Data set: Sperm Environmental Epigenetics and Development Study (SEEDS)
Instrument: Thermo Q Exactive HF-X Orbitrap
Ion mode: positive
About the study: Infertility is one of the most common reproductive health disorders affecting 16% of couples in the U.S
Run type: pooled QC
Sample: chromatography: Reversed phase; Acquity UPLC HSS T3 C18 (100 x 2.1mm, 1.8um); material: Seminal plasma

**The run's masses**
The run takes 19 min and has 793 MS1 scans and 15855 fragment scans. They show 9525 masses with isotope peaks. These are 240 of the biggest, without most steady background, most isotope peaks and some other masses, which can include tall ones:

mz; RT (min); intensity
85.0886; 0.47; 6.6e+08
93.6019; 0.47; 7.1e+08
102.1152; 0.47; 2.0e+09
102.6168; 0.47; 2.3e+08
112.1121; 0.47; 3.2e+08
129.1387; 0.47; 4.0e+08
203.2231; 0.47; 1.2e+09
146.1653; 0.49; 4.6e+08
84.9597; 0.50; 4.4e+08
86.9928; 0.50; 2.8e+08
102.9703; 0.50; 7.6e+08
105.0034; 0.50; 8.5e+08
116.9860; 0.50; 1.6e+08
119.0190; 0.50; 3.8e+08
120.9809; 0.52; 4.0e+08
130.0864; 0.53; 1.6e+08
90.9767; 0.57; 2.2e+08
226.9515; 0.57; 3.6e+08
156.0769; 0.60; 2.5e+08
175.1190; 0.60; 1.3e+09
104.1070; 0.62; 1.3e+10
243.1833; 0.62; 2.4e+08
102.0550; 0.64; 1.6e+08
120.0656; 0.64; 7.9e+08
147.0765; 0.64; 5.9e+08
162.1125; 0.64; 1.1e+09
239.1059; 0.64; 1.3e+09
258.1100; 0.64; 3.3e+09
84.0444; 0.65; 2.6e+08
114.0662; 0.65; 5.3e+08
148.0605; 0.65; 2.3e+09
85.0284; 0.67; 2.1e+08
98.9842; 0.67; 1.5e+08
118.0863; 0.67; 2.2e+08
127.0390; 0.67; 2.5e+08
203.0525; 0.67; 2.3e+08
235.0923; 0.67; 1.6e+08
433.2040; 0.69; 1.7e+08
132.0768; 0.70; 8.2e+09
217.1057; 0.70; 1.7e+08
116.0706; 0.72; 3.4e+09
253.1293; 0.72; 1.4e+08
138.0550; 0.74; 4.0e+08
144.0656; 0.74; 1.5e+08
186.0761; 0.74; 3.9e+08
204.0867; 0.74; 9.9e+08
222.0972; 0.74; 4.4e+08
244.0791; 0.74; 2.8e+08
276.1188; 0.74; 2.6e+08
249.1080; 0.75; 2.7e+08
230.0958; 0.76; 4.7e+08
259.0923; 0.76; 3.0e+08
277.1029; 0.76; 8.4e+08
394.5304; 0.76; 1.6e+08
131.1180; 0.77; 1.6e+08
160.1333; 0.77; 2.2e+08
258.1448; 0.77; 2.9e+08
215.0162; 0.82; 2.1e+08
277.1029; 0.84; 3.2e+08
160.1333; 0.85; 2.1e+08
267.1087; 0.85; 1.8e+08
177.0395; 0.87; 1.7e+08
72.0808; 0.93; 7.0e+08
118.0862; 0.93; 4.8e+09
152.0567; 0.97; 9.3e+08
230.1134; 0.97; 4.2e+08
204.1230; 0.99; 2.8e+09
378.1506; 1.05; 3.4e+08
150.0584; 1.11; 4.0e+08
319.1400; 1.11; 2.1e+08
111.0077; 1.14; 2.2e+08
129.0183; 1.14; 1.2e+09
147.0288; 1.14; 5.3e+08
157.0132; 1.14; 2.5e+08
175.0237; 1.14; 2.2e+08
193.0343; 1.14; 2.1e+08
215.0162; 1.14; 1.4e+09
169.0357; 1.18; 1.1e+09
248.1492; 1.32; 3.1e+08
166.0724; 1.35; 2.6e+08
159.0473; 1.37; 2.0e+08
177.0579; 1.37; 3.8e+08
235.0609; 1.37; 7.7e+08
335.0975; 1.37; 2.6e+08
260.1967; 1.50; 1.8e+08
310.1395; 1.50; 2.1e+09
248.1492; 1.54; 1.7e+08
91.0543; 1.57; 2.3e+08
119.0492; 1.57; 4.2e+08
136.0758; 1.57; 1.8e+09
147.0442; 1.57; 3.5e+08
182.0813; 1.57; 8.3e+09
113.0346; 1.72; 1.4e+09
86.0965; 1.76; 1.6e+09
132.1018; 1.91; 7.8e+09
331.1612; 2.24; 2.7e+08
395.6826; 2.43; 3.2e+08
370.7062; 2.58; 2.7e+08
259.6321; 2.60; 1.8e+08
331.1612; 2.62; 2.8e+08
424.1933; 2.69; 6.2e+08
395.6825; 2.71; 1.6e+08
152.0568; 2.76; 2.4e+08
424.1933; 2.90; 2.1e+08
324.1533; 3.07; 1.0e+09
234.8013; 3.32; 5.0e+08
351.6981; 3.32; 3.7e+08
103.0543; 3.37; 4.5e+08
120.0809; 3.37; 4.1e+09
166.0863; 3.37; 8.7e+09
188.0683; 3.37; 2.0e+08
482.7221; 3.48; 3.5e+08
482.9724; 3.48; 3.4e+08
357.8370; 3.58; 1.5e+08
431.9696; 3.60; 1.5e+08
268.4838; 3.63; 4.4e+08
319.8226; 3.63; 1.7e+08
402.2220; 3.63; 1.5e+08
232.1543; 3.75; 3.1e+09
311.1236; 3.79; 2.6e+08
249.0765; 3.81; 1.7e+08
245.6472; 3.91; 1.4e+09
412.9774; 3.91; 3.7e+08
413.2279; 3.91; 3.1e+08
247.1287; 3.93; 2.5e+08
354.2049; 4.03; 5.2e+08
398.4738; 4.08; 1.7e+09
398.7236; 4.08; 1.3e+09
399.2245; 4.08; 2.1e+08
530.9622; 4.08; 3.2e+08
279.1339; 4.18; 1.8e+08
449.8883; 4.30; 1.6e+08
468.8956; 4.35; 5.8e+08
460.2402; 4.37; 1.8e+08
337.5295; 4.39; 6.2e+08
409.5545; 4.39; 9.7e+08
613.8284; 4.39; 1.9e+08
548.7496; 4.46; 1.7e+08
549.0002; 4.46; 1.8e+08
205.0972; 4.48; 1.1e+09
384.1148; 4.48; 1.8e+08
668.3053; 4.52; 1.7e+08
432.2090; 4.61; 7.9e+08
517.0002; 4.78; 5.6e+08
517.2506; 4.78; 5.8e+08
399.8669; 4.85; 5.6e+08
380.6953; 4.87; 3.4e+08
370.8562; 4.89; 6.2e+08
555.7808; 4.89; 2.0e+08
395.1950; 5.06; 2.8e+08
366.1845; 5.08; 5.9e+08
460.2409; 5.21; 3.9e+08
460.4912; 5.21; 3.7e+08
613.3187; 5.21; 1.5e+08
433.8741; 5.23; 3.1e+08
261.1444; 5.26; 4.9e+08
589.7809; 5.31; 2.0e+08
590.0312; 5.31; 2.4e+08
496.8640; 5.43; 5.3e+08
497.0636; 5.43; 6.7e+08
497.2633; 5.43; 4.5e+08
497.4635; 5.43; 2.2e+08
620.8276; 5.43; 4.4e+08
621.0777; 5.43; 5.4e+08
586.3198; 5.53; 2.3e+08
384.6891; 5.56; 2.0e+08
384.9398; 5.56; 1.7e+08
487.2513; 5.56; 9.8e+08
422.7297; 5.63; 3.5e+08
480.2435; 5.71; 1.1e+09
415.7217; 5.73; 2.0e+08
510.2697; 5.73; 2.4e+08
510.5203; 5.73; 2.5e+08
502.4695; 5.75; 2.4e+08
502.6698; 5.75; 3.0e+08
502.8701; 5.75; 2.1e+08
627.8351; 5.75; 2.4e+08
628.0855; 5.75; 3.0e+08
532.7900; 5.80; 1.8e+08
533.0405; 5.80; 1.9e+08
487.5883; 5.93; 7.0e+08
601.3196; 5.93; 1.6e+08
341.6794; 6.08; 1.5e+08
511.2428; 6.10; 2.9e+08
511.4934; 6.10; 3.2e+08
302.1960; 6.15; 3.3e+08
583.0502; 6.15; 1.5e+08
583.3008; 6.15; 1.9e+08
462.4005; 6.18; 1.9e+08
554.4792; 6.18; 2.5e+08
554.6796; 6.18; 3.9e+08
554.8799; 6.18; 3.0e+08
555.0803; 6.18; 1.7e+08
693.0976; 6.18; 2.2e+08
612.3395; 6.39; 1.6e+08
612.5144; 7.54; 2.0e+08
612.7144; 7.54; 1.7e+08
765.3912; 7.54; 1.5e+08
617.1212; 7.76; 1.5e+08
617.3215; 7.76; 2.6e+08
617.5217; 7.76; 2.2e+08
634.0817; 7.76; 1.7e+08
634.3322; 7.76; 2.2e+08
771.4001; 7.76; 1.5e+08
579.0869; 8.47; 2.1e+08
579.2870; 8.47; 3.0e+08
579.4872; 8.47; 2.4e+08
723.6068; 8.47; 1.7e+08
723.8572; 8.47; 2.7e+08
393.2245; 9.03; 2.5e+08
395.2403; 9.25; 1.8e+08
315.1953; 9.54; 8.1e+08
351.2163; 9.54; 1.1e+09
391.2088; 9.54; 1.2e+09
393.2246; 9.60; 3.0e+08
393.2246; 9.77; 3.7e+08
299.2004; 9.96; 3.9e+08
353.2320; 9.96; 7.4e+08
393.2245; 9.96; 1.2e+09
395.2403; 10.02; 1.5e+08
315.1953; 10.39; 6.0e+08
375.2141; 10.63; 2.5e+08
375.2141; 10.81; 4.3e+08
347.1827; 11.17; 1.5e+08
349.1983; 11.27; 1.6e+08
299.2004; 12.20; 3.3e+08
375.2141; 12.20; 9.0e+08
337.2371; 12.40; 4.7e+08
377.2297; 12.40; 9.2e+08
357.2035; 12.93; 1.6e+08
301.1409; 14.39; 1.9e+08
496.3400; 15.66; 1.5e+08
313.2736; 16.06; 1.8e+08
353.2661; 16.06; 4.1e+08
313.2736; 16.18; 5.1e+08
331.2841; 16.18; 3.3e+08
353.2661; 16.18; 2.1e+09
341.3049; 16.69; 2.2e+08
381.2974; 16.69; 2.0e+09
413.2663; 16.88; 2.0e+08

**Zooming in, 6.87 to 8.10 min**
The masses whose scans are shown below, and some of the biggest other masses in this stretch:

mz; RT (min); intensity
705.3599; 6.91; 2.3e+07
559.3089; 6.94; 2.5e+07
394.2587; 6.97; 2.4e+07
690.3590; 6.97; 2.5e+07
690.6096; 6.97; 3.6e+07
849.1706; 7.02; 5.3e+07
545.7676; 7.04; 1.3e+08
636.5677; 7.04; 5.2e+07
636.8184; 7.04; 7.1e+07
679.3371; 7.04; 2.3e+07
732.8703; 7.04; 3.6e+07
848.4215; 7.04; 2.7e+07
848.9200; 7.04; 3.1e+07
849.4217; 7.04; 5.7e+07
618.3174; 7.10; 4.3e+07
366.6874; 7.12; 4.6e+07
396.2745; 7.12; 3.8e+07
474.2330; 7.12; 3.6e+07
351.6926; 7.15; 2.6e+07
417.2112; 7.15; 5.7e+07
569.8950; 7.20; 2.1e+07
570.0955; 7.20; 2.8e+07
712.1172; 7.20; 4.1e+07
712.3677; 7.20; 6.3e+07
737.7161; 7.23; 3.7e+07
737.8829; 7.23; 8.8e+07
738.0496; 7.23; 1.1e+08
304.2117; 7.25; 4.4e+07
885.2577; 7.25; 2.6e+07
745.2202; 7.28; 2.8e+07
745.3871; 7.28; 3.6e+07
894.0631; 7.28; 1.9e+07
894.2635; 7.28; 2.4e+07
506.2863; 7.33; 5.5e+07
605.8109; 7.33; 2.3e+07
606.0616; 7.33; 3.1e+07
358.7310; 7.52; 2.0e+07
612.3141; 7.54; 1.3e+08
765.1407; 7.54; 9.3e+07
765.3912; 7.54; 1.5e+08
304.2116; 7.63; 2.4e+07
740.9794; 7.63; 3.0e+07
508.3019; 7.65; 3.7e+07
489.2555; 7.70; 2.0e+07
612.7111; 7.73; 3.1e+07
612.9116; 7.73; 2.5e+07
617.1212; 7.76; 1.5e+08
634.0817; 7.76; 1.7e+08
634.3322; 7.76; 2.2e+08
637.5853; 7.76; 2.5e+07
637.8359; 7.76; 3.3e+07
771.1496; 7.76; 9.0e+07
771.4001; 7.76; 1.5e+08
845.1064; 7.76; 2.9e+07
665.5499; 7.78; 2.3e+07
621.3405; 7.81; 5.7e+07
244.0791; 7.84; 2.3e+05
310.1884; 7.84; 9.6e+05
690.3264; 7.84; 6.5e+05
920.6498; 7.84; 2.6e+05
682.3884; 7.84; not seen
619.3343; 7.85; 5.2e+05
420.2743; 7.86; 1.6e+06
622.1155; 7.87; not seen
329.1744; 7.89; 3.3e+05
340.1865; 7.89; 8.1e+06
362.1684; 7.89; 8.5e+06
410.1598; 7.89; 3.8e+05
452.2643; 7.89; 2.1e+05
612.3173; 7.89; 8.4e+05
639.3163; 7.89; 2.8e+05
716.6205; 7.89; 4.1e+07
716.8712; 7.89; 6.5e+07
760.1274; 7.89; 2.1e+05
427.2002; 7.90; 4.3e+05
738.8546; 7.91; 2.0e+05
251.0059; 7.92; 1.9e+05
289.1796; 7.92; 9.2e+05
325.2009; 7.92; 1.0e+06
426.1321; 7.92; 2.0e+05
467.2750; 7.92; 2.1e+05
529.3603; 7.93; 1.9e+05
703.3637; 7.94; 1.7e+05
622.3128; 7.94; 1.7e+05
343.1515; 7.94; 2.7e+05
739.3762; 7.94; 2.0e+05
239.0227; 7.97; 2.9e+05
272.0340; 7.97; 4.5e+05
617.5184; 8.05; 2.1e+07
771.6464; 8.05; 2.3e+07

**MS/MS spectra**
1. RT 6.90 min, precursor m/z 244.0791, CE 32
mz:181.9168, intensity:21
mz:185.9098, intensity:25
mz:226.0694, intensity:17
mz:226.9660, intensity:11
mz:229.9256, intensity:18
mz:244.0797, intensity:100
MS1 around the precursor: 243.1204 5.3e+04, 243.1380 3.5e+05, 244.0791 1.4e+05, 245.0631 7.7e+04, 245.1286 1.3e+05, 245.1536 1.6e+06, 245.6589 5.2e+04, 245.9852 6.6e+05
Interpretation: The ion is C8H15NNaO6+. A better scan would help confirm this.

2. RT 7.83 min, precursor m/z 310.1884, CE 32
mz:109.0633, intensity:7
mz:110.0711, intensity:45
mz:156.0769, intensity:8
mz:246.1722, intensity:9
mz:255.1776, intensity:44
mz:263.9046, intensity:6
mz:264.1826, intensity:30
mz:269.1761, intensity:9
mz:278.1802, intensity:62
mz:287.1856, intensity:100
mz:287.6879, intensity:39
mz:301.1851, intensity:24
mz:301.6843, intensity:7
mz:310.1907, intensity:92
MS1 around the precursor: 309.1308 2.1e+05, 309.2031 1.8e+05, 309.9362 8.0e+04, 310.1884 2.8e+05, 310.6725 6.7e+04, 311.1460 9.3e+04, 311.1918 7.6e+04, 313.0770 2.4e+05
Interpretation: Precursor loses CH2O2 to 264.1826. By mass alone: 156.0769 C6H10N3O2+, 110.0711 C5H8N3+. Often a marker: 110.0711 (histidine immonium); isomers are possible.

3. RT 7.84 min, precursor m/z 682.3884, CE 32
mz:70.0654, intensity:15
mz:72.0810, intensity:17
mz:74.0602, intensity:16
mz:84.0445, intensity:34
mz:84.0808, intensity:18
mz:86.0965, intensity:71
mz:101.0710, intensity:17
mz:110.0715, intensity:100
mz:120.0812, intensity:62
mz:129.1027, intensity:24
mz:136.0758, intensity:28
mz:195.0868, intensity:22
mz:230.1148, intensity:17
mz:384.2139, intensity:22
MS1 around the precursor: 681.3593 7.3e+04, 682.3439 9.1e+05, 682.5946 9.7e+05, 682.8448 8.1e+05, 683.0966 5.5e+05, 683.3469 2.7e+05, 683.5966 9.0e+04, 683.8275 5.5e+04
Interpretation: Ion C30H52N9O9+, likely [M+H]+ of C30H51N9O9; structure open. Class: Polypeptides. A better scan would help confirm this.
Candidates for C30H51N9O9 [M+H]+, with the chance of each:
- CCC(C)C(NC(=O)C(CCCNC(=N)N)NC(=O)C(NC(=O)C1CCC(=O)N1)C(C)C)C(=O)N1CCCC1C(=O)NC(CO)C(=O)O (in silico): 0.11
- other: 0.89
Fragment ions:
- 70.0654 = C4H8N+
- 72.0810 = C4H10N+
- 74.0602 = C3H8NO+
- 84.0445 = C4H6NO+
- 84.0808 = C5H10N+
- 86.0965 = C5H12N+
- 101.0710 = C4H9N2O+
- 110.0715 = C5H8N3+
- 120.0812 = C8H10N+
- 129.1027 = C6H13N2O+
- 136.0758 = C8H10NO+
- 195.0868 = C7H15O6+
- 230.1148 = C10H12N7+

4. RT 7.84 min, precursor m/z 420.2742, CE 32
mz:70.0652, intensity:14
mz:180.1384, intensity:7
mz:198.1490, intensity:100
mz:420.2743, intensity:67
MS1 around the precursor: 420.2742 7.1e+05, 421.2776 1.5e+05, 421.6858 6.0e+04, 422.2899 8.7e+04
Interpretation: Ion formula probably C24H38NO5+.
Fragment ions:
- 70.0652 = C4H8N+
- 180.1384 = C11H18NO+
- 198.1490 = C11H20NO2+
- 420.2743 = precursor

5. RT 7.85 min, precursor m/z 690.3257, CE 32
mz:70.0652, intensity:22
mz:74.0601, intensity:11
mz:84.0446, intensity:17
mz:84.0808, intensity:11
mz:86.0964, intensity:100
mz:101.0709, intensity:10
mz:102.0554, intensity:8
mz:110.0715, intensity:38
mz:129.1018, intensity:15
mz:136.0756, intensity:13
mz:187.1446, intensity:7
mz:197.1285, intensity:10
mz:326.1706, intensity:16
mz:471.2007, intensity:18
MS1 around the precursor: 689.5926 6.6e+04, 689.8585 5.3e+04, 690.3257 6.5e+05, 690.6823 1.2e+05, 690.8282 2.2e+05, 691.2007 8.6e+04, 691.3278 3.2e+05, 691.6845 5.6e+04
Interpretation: By mass alone: 136.0756 C8H10NO+, 110.0715 C5H8N3+, 102.0554 C4H8NO2+, 101.0709 C4H9N2O+, 86.0964 C5H12N+, 84.0808 C5H10N+, 84.0446 C4H6NO+, 74.0601 C3H8NO+, 70.0652 C4H8N+. Often a marker: 110.0715 (histidine immonium), 86.0964 (leucine or isoleucine immonium), 84.0446 (glutamate or glutamine fragment); isomers are possible.

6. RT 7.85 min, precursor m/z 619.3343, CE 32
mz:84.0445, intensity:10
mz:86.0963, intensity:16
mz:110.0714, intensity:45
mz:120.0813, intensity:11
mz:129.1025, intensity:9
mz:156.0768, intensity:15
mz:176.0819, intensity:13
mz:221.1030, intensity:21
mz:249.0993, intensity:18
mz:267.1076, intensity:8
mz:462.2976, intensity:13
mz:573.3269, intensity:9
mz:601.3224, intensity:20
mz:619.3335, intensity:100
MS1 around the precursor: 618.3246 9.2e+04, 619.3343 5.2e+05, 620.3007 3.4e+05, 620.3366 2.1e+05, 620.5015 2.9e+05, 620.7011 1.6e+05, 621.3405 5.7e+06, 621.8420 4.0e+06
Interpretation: By mass alone: 156.0768 C6H10N3O2+, 129.1025 C6H13N2O+, 120.0813 C8H10N+, 110.0714 C5H8N3+, 86.0963 C5H12N+, 84.0445 C4H6NO+. Often a marker: 120.0813 (phenylalanine immonium), 110.0714 (histidine immonium), 86.0963 (leucine or isoleucine immonium); isomers are possible. Formula candidates: C31H47N4O9+, score 0.47.

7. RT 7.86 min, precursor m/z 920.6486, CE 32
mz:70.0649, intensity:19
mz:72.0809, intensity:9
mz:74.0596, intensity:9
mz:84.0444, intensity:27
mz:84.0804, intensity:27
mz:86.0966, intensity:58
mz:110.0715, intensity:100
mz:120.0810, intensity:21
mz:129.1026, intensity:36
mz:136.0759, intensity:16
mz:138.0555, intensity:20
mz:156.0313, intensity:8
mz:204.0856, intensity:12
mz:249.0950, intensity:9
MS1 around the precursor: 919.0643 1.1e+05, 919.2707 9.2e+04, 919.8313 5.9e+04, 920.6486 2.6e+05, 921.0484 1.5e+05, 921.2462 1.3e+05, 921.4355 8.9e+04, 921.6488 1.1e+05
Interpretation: By mass alone: 138.0555 C7H8NO2+, 136.0759 C8H10NO+, 129.1026 C6H13N2O+, 120.0810 C8H10N+, 110.0715 C5H8N3+, 86.0966 C5H12N+, 84.0804 C5H10N+, 84.0444 C4H6NO+, 74.0596 C3H8NO+, 72.0809 C4H10N+, 70.0649 C4H8N+. Often a marker: 136.0759 (tyrosine immonium), 120.0810 (phenylalanine immonium), 110.0715 (histidine immonium); isomers are possible. The spectrum may be mixed.

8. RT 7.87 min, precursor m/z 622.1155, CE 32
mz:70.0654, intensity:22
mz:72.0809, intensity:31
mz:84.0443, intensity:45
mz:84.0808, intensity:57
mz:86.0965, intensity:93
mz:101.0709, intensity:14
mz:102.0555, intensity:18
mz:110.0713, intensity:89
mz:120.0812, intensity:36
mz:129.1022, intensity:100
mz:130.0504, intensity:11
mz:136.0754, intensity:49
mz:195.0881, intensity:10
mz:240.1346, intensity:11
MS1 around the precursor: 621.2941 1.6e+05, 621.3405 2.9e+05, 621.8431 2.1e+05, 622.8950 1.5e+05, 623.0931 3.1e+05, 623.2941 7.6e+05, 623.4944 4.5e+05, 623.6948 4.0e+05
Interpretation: By mass alone: 136.0754 C8H10NO+, 130.0504 C5H8NO3+, 129.1022 C6H13N2O+, 120.0812 C8H10N+, 110.0713 C5H8N3+, 102.0555 C4H8NO2+, 101.0709 C4H9N2O+, 86.0965 C5H12N+, 84.0808 C5H10N+, 84.0443 C4H6NO+, 72.0809 C4H10N+, 70.0654 C4H8N+. Often a marker: 136.0754 (tyrosine immonium), 120.0812 (phenylalanine immonium), 110.0713 (histidine immonium); isomers are possible.

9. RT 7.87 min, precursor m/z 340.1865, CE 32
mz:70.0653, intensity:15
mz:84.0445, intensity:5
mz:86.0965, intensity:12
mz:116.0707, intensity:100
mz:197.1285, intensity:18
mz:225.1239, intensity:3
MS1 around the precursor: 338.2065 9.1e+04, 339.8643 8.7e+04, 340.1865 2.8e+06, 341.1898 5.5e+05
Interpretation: [M+H]+ of C16H25N3O5; a weak lead is CCC(C)C(NC(=O)C1CCC(=O)N1)C(=O)N1CCCC1C(=O)O or something close to it.
Fragment ions:
- 70.0653 = C4H8N+
- 84.0445 = C4H6NO+
- 86.0965 = C5H12N+
- 116.0707 = C5H10NO2+
- 197.1285 = C10H17N2O2+

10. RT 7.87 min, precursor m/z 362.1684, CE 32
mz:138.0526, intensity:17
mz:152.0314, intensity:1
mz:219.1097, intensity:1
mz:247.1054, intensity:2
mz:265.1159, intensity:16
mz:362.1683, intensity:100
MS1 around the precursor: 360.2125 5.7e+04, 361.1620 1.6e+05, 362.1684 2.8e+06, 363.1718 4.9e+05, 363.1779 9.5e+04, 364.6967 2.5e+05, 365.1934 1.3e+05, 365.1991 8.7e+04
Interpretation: Comes out with scan 9, and together they fit one molecule, C16H25N3O5, as [M+H]+ there and [M+Na]+ here. So this ion is probably C16H25N3NaO5+.
Candidates for C16H25N3O5 [M+Na]+, with the chance of each:
- CCC(C)C(NC(=O)C1CCC(=O)N1)C(=O)N1CCCC1C(=O)O: 0.29
- CC(C)CC(NC(=O)C1CCC(=O)N1)C(=O)N1CCCC1C(=O)O: 0.26
- other: 0.45
Fragment ions:
- 138.0526 = C5H9NNaO2+
- 152.0314 = C5H7NNaO3+
- 219.1097 = C10H16N2NaO2+
- 247.1054 = C11H16N2NaO3+
- 265.1159 = C11H18N2NaO4+
- 362.1683 = precursor

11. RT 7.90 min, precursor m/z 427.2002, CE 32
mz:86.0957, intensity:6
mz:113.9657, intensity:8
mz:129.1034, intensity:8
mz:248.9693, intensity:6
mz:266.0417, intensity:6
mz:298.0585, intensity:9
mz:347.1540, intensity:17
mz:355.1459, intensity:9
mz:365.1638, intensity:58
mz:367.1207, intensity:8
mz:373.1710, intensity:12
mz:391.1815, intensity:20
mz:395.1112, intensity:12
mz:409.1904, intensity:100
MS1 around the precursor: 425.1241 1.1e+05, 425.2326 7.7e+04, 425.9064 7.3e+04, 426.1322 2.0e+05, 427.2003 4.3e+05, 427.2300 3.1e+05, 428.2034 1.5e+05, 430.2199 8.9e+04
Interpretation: Precursor loses H2O to 409.1904. Formula candidates: C27H27N2O3+, score 0.22.

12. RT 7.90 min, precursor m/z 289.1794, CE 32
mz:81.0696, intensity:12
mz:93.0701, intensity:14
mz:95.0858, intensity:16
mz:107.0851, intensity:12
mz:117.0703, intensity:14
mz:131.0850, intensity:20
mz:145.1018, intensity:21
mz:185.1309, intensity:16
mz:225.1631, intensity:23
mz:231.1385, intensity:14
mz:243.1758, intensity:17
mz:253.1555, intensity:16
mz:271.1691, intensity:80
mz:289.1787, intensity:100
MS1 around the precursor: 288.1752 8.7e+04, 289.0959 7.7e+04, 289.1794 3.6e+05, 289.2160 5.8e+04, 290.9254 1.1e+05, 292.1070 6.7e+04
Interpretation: Ion formula probably C18H25O3+.
Fragment ions:
- 81.0696 = C6H9+
- 93.0701 = C7H9+
- 95.0858 = C7H11+
- 107.0851 = C8H11+
- 117.0703 = C9H9+
- 131.0850 = C10H11+
- 145.1018 = C11H13+
- 225.1631 = C17H21+
- 231.1385 = C15H19O2+
- 271.1691 = C18H23O2+
- 289.1787 = precursor

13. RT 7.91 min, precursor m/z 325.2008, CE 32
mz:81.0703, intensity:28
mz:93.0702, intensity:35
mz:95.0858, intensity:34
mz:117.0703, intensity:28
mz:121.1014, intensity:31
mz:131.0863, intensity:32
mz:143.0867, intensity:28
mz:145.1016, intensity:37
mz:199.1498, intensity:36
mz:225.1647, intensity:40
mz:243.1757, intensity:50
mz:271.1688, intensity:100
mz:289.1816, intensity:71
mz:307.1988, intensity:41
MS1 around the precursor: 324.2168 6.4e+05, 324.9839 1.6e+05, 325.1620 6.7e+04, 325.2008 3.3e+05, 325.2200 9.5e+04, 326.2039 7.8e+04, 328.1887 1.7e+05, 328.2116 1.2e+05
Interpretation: Precursor loses 3 H2O to 271.1688. By mass alone: 145.1016 C11H13+, 121.1014 C9H13+, 117.0703 C9H9+, 95.0858 C7H11+, 93.0702 C7H9+, 81.0703 C6H9+.

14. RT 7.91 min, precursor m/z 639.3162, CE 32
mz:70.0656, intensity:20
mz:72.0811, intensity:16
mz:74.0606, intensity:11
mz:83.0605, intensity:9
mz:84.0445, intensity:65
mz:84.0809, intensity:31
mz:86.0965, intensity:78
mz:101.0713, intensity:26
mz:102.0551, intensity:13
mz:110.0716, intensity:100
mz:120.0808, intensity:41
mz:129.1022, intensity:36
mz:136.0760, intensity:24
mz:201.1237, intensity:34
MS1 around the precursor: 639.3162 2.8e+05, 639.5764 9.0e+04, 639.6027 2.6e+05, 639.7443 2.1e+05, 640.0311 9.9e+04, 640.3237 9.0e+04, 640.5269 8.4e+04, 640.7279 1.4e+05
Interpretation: By mass alone: 136.0760 C8H10NO+, 129.1022 C6H13N2O+, 120.0808 C8H10N+, 110.0716 C5H8N3+, 102.0551 C4H8NO2+, 101.0713 C4H9N2O+, 86.0965 C5H12N+, 84.0809 C5H10N+, 84.0445 C4H6NO+, 83.0605 C4H7N2+, 74.0606 C3H8NO+, 72.0811 C4H10N+, 70.0656 C4H8N+. Often a marker: 136.0760 (tyrosine immonium), 120.0808 (phenylalanine immonium), 110.0716 (histidine immonium); isomers are possible. The spectrum may be mixed.

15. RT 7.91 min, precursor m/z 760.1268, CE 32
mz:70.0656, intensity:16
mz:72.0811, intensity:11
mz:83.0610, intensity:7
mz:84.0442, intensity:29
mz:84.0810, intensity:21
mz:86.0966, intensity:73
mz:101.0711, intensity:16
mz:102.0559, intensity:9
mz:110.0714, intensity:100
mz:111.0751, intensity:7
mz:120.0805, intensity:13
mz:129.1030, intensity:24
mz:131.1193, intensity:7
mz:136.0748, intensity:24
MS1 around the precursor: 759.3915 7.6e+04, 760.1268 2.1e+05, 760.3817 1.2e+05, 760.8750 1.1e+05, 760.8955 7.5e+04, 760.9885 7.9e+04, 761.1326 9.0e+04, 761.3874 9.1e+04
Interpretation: By mass alone: 120.0805 C8H10N+, 110.0714 C5H8N3+, 101.0711 C4H9N2O+, 86.0966 C5H12N+, 84.0810 C5H10N+, 84.0442 C4H6NO+, 83.0610 C4H7N2+, 72.0811 C4H10N+, 70.0656 C4H8N+. Often a marker: 110.0714 (histidine immonium), 86.0966 (leucine or isoleucine immonium), 84.0810 (lysine or pipecolate immonium); isomers are possible. The spectrum may be mixed.

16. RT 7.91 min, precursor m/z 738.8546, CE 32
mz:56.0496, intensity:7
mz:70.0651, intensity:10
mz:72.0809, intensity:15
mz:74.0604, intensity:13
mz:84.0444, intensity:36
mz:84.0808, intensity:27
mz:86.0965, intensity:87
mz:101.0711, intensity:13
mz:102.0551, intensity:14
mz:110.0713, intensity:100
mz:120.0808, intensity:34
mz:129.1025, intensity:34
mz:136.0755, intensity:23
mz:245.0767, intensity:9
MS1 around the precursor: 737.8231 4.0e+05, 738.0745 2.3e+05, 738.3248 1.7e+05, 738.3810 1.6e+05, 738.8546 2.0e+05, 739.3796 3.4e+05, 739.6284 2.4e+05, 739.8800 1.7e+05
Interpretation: By mass alone: 136.0755 C8H10NO+, 129.1025 C6H13N2O+, 120.0808 C8H10N+, 110.0713 C5H8N3+, 102.0551 C4H8NO2+, 101.0711 C4H9N2O+, 86.0965 C5H12N+, 84.0808 C5H10N+, 84.0444 C4H6NO+, 74.0604 C3H8NO+, 72.0809 C4H10N+, 70.0651 C4H8N+, 56.0496 C3H6N+. Often a marker: 136.0755 (tyrosine immonium), 120.0808 (phenylalanine immonium), 110.0713 (histidine immonium); isomers are possible. The spectrum may be mixed.

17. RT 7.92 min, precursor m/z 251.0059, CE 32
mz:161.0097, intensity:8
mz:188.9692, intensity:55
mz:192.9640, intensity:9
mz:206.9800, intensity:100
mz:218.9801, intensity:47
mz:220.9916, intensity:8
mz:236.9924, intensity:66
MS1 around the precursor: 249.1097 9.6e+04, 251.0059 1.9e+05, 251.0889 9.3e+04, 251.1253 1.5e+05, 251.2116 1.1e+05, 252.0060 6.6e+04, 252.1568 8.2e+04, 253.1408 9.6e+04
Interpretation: Likely inorganic or metal-containing ion. The spectrum may be mixed.

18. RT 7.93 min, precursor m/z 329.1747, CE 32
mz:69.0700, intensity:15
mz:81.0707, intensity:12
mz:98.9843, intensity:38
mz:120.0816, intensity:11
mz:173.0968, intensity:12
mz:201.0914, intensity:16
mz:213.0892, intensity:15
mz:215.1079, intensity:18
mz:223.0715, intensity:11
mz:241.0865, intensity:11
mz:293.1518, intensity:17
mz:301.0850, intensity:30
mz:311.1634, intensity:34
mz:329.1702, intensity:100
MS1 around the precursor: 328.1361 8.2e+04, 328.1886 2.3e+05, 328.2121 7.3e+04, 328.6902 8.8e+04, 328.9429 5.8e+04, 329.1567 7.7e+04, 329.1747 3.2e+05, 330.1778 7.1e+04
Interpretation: Precursor loses H2O to 311.1634. By mass alone: 69.0700 C5H9+.

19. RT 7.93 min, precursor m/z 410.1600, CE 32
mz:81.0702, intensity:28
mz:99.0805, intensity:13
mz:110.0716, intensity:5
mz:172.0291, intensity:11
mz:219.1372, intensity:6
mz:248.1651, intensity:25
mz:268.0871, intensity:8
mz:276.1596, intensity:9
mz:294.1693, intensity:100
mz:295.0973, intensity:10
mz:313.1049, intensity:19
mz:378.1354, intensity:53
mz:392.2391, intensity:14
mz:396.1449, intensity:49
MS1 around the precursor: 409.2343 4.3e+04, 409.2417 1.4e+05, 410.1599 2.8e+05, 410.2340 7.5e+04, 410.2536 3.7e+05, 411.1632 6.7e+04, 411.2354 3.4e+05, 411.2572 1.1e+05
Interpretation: By mass alone: 110.0716 C5H8N3+, 99.0805 C6H11O+, 81.0702 C6H9+. The spectrum may be mixed.

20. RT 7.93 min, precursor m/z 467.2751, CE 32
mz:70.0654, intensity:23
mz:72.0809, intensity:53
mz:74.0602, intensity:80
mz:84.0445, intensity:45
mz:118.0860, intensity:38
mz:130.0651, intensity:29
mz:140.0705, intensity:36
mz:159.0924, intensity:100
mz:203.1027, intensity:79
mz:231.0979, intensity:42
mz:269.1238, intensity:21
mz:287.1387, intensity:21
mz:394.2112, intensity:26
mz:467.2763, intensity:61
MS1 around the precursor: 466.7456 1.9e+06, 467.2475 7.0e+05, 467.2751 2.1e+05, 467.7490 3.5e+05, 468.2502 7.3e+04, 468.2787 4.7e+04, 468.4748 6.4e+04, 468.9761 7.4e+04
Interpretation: By mass alone: 140.0705 C7H10NO2+, 130.0651 C9H8N+, 118.0860 C5H12NO2+, 84.0445 C4H6NO+, 74.0602 C3H8NO+, 72.0809 C4H10N+, 70.0654 C4H8N+. Often a marker: 130.0651 (indole methylene), 84.0445 (glutamate or glutamine fragment), 70.0654 (proline immonium); isomers are possible. The spectrum may be mixed.

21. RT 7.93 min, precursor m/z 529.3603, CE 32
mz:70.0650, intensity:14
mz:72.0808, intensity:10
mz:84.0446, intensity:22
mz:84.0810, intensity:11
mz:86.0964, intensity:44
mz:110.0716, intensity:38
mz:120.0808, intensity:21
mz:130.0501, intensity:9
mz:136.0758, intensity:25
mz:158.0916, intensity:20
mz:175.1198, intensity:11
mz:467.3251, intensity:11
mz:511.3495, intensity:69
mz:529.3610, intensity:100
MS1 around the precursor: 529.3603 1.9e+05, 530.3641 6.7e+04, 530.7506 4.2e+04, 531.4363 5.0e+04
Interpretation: Ion formula probably C26H49N4O7+.
Fragment ions:
- 70.0650 = C4H8N+
- 72.0808 = C4H10N+
- 84.0446 = C4H6NO+
- 84.0810 = C5H10N+
- 86.0964 = C5H12N+
- 110.0716 = C5H8N3+
- 120.0808 = C8H10N+
- 130.0501 = C5H8NO3+
- 136.0758 = C8H10NO+
- 158.0916 = C6H12N3O2+
- 175.1198 = C6H15N4O2+
- 511.3495 = C26H47N4O6+
- 529.3610 = precursor

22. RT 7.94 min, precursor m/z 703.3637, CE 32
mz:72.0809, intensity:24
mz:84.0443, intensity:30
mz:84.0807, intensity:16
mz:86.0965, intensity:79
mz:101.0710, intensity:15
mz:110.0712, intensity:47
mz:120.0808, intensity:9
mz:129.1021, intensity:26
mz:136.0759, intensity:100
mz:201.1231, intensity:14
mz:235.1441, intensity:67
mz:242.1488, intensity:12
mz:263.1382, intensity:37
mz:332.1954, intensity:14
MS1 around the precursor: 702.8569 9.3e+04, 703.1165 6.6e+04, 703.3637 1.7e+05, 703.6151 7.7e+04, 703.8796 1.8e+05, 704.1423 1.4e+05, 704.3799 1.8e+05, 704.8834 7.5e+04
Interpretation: By mass alone: 136.0759 C8H10NO+, 129.1021 C6H13N2O+, 120.0808 C8H10N+, 110.0712 C5H8N3+, 101.0710 C4H9N2O+, 86.0965 C5H12N+, 84.0807 C5H10N+, 84.0443 C4H6NO+, 72.0809 C4H10N+. Often a marker: 136.0759 (tyrosine immonium), 110.0712 (histidine immonium), 86.0965 (leucine or isoleucine immonium); isomers are possible. The spectrum may be mixed.

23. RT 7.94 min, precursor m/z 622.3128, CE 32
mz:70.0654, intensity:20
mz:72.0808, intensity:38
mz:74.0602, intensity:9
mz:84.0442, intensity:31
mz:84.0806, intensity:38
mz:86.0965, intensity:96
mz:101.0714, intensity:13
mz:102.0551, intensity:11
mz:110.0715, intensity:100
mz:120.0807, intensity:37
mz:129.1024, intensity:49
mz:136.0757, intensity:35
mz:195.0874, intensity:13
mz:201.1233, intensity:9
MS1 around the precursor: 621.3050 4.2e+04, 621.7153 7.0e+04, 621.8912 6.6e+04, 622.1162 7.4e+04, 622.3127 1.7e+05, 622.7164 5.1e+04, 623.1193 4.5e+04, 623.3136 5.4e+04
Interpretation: Formula candidates: C32H41FN7O5+, score 0.97. If right, neutral C32H40FN7O5, [M+H]+. Under C32H41FN7O5+: fragment formulas: 201.1233 C9H17N2O3+, 195.0874 C8H11N4O2+, 136.0757 C8H10NO+, 129.1024 C6H13N2O+, 120.0807 C8H10N+, 102.0551 C4H8NO2+, 101.0714 C4H9N2O+, 86.0965 C5H12N+, 84.0806 C5H10N+, 84.0442 C4H6NO+, 74.0602 C3H8NO+, 72.0808 C4H10N+, 70.0654 C4H8N+. The spectrum may be mixed.

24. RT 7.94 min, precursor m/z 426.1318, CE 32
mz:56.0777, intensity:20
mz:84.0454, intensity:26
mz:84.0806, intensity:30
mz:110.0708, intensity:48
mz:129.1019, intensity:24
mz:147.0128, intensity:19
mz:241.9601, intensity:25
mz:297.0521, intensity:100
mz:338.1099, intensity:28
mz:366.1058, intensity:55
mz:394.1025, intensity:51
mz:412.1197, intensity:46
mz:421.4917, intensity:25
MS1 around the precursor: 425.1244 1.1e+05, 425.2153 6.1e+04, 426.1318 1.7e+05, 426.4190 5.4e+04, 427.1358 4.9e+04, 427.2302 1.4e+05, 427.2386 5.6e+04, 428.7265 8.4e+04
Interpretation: By mass alone: 110.0708 C5H8N3+, 84.0806 C5H10N+. Often a marker: 110.0708 (histidine immonium), 84.0806 (lysine or pipecolate immonium); isomers are possible.

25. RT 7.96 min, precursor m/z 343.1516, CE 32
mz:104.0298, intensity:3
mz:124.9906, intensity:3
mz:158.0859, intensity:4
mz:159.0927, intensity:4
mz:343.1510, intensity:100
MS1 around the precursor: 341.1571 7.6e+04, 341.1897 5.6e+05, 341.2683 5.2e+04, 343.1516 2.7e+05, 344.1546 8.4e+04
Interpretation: The ion is C18H24NaO5+. This ion alone may not settle the call.

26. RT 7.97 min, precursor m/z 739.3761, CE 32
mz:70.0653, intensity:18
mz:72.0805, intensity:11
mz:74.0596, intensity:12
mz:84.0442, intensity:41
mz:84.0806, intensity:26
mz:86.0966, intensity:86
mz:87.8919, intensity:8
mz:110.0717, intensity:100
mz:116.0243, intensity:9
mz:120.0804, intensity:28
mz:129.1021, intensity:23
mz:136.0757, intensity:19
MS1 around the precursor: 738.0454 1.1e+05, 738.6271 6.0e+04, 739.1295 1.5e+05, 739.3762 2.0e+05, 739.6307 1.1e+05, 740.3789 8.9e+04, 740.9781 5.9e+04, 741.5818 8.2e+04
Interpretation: By mass alone: 136.0757 C8H10NO+, 129.1021 C6H13N2O+, 120.0804 C8H10N+, 110.0717 C5H8N3+, 86.0966 C5H12N+, 84.0806 C5H10N+, 84.0442 C4H6NO+, 74.0596 C3H8NO+, 72.0805 C4H10N+, 70.0653 C4H8N+. Often a marker: 136.0757 (tyrosine immonium), 120.0804 (phenylalanine immonium), 110.0717 (histidine immonium); isomers are possible. The spectrum may be mixed.

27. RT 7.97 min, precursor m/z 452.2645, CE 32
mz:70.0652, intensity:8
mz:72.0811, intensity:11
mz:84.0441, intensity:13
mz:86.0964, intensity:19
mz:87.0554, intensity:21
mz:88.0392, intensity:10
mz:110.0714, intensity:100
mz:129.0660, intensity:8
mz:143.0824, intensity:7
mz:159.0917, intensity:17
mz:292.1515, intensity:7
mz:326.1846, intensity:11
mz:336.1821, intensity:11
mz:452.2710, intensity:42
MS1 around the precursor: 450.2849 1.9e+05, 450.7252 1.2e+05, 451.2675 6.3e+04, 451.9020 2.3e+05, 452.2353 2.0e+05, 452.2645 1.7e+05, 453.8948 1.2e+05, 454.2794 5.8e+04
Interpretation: Ion formula probably C24H38NO7+. A better scan would help confirm this. The spectrum may be mixed.

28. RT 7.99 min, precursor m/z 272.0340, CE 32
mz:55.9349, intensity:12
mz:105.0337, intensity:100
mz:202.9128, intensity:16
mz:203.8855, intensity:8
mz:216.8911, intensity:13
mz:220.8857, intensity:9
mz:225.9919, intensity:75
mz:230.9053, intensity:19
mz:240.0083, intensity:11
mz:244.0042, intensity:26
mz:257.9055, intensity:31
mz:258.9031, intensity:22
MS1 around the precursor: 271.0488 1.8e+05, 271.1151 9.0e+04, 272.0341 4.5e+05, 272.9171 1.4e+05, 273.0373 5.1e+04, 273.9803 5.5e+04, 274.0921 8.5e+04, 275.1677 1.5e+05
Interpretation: Likely inorganic or metal-containing ion. A better scan would help confirm this.

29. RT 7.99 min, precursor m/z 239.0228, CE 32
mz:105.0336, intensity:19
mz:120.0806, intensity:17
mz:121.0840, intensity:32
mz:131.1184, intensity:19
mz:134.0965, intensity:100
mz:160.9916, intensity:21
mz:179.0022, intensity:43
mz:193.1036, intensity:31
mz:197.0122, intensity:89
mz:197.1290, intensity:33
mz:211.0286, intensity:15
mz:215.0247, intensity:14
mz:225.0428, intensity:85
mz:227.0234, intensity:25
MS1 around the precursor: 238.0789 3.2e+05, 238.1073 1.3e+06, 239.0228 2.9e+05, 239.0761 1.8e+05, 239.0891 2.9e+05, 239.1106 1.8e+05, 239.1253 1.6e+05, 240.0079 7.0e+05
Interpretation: Precursor loses C2H2O to 197.0122, C2H4O2 to 179.0022. The spectrum may be mixed.

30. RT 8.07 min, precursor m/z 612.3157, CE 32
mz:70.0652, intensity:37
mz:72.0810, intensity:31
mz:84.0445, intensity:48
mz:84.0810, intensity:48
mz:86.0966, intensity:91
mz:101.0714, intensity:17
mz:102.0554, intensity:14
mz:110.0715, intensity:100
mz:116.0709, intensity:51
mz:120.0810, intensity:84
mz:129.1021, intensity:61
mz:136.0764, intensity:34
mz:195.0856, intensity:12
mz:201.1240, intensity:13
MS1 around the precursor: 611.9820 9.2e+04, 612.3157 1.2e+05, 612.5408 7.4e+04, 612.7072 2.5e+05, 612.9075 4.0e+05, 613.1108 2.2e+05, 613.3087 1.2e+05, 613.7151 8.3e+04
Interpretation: By mass alone: 129.1021 C6H13N2O+, 120.0810 C8H10N+, 116.0709 C5H10NO2+, 110.0715 C5H8N3+, 102.0554 C4H8NO2+, 101.0714 C4H9N2O+, 86.0966 C5H12N+, 84.0810 C5H10N+, 84.0445 C4H6NO+, 72.0810 C4H10N+, 70.0652 C4H8N+. Often a marker: 120.0810 (phenylalanine immonium), 110.0715 (histidine immonium), 86.0966 (leucine or isoleucine immonium); isomers are possible. The spectrum may be mixed.

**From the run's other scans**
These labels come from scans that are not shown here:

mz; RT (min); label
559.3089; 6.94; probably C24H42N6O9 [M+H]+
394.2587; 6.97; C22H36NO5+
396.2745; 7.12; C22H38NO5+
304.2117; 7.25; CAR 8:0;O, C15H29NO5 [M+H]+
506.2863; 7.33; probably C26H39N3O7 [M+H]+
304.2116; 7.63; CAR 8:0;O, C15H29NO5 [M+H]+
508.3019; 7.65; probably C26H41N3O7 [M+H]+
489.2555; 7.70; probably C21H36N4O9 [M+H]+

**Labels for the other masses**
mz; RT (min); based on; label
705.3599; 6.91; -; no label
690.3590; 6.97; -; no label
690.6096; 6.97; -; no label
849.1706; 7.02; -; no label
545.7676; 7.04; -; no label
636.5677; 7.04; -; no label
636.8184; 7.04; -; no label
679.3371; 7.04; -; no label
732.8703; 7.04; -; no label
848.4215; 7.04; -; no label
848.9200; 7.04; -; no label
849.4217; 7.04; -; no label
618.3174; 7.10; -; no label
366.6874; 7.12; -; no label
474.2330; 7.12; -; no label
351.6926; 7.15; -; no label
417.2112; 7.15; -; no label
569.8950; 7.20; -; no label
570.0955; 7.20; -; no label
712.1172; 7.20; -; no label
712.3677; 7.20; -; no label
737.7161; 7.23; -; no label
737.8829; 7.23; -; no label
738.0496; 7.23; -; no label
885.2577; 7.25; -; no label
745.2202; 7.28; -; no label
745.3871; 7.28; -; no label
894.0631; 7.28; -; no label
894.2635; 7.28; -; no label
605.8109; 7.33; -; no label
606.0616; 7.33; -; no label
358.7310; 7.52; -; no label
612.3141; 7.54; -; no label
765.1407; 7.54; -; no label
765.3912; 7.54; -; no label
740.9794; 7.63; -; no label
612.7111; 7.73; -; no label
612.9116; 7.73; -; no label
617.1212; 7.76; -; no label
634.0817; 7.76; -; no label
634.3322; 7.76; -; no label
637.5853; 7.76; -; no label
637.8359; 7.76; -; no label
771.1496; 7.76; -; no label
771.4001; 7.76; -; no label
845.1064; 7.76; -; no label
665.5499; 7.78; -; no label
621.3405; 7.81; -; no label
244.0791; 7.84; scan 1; probably C8H15NNaO6+
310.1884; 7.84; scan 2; no label
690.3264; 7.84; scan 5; no label
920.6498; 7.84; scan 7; no label
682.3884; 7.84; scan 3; probably C30H51N9O9 [M+H]+ (not in the survey scan, so doubtful)
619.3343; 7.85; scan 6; no label
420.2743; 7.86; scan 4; tentatively C24H38NO5+
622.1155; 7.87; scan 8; no label
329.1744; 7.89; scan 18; no label
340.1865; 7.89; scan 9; tentatively CCC(C)C(NC(=O)C1CCC(=O)N1)C(=O)N1CCCC1C(=O)O or an isomer, C16H25N3O5 [M+H]+
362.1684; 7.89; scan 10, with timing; probably [M+Na]+ of the molecule that gives 340.1865 (tentatively CCC(C)C(NC(=O)C1CCC(=O)N1)C(=O)N1CCCC1C(=O)O or an isomer)
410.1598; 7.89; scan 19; no label
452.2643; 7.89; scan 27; tentatively C24H38NO7+ (the spectrum may be mixed)
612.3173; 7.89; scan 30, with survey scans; probably an isotope peak of 611.6479
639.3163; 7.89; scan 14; no label
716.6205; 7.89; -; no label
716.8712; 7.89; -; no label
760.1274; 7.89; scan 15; no label
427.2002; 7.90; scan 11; no label
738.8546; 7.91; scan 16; no label
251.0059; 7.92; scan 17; probably an inorganic or metal-containing ion
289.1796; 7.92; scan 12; tentatively C18H25O3+
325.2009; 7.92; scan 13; no label
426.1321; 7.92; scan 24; no label
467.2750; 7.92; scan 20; no label
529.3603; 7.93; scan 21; tentatively C26H49N4O7+
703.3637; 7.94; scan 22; no label
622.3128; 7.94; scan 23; no label
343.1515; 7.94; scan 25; probably C18H24NaO5+
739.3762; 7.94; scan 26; no label
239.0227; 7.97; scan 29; no label
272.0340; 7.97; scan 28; probably an inorganic or metal-containing ion
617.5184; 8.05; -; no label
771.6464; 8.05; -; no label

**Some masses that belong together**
- At 7.89 min, 2 masses probably come from one molecule, tentatively CCC(C)C(NC(=O)C1CCC(=O)N1)C(=O)N1CCCC1C(=O)O or an isomer (C16H25N3O5): 340.1865 [M+H]+ and 362.1684 [M+Na]+.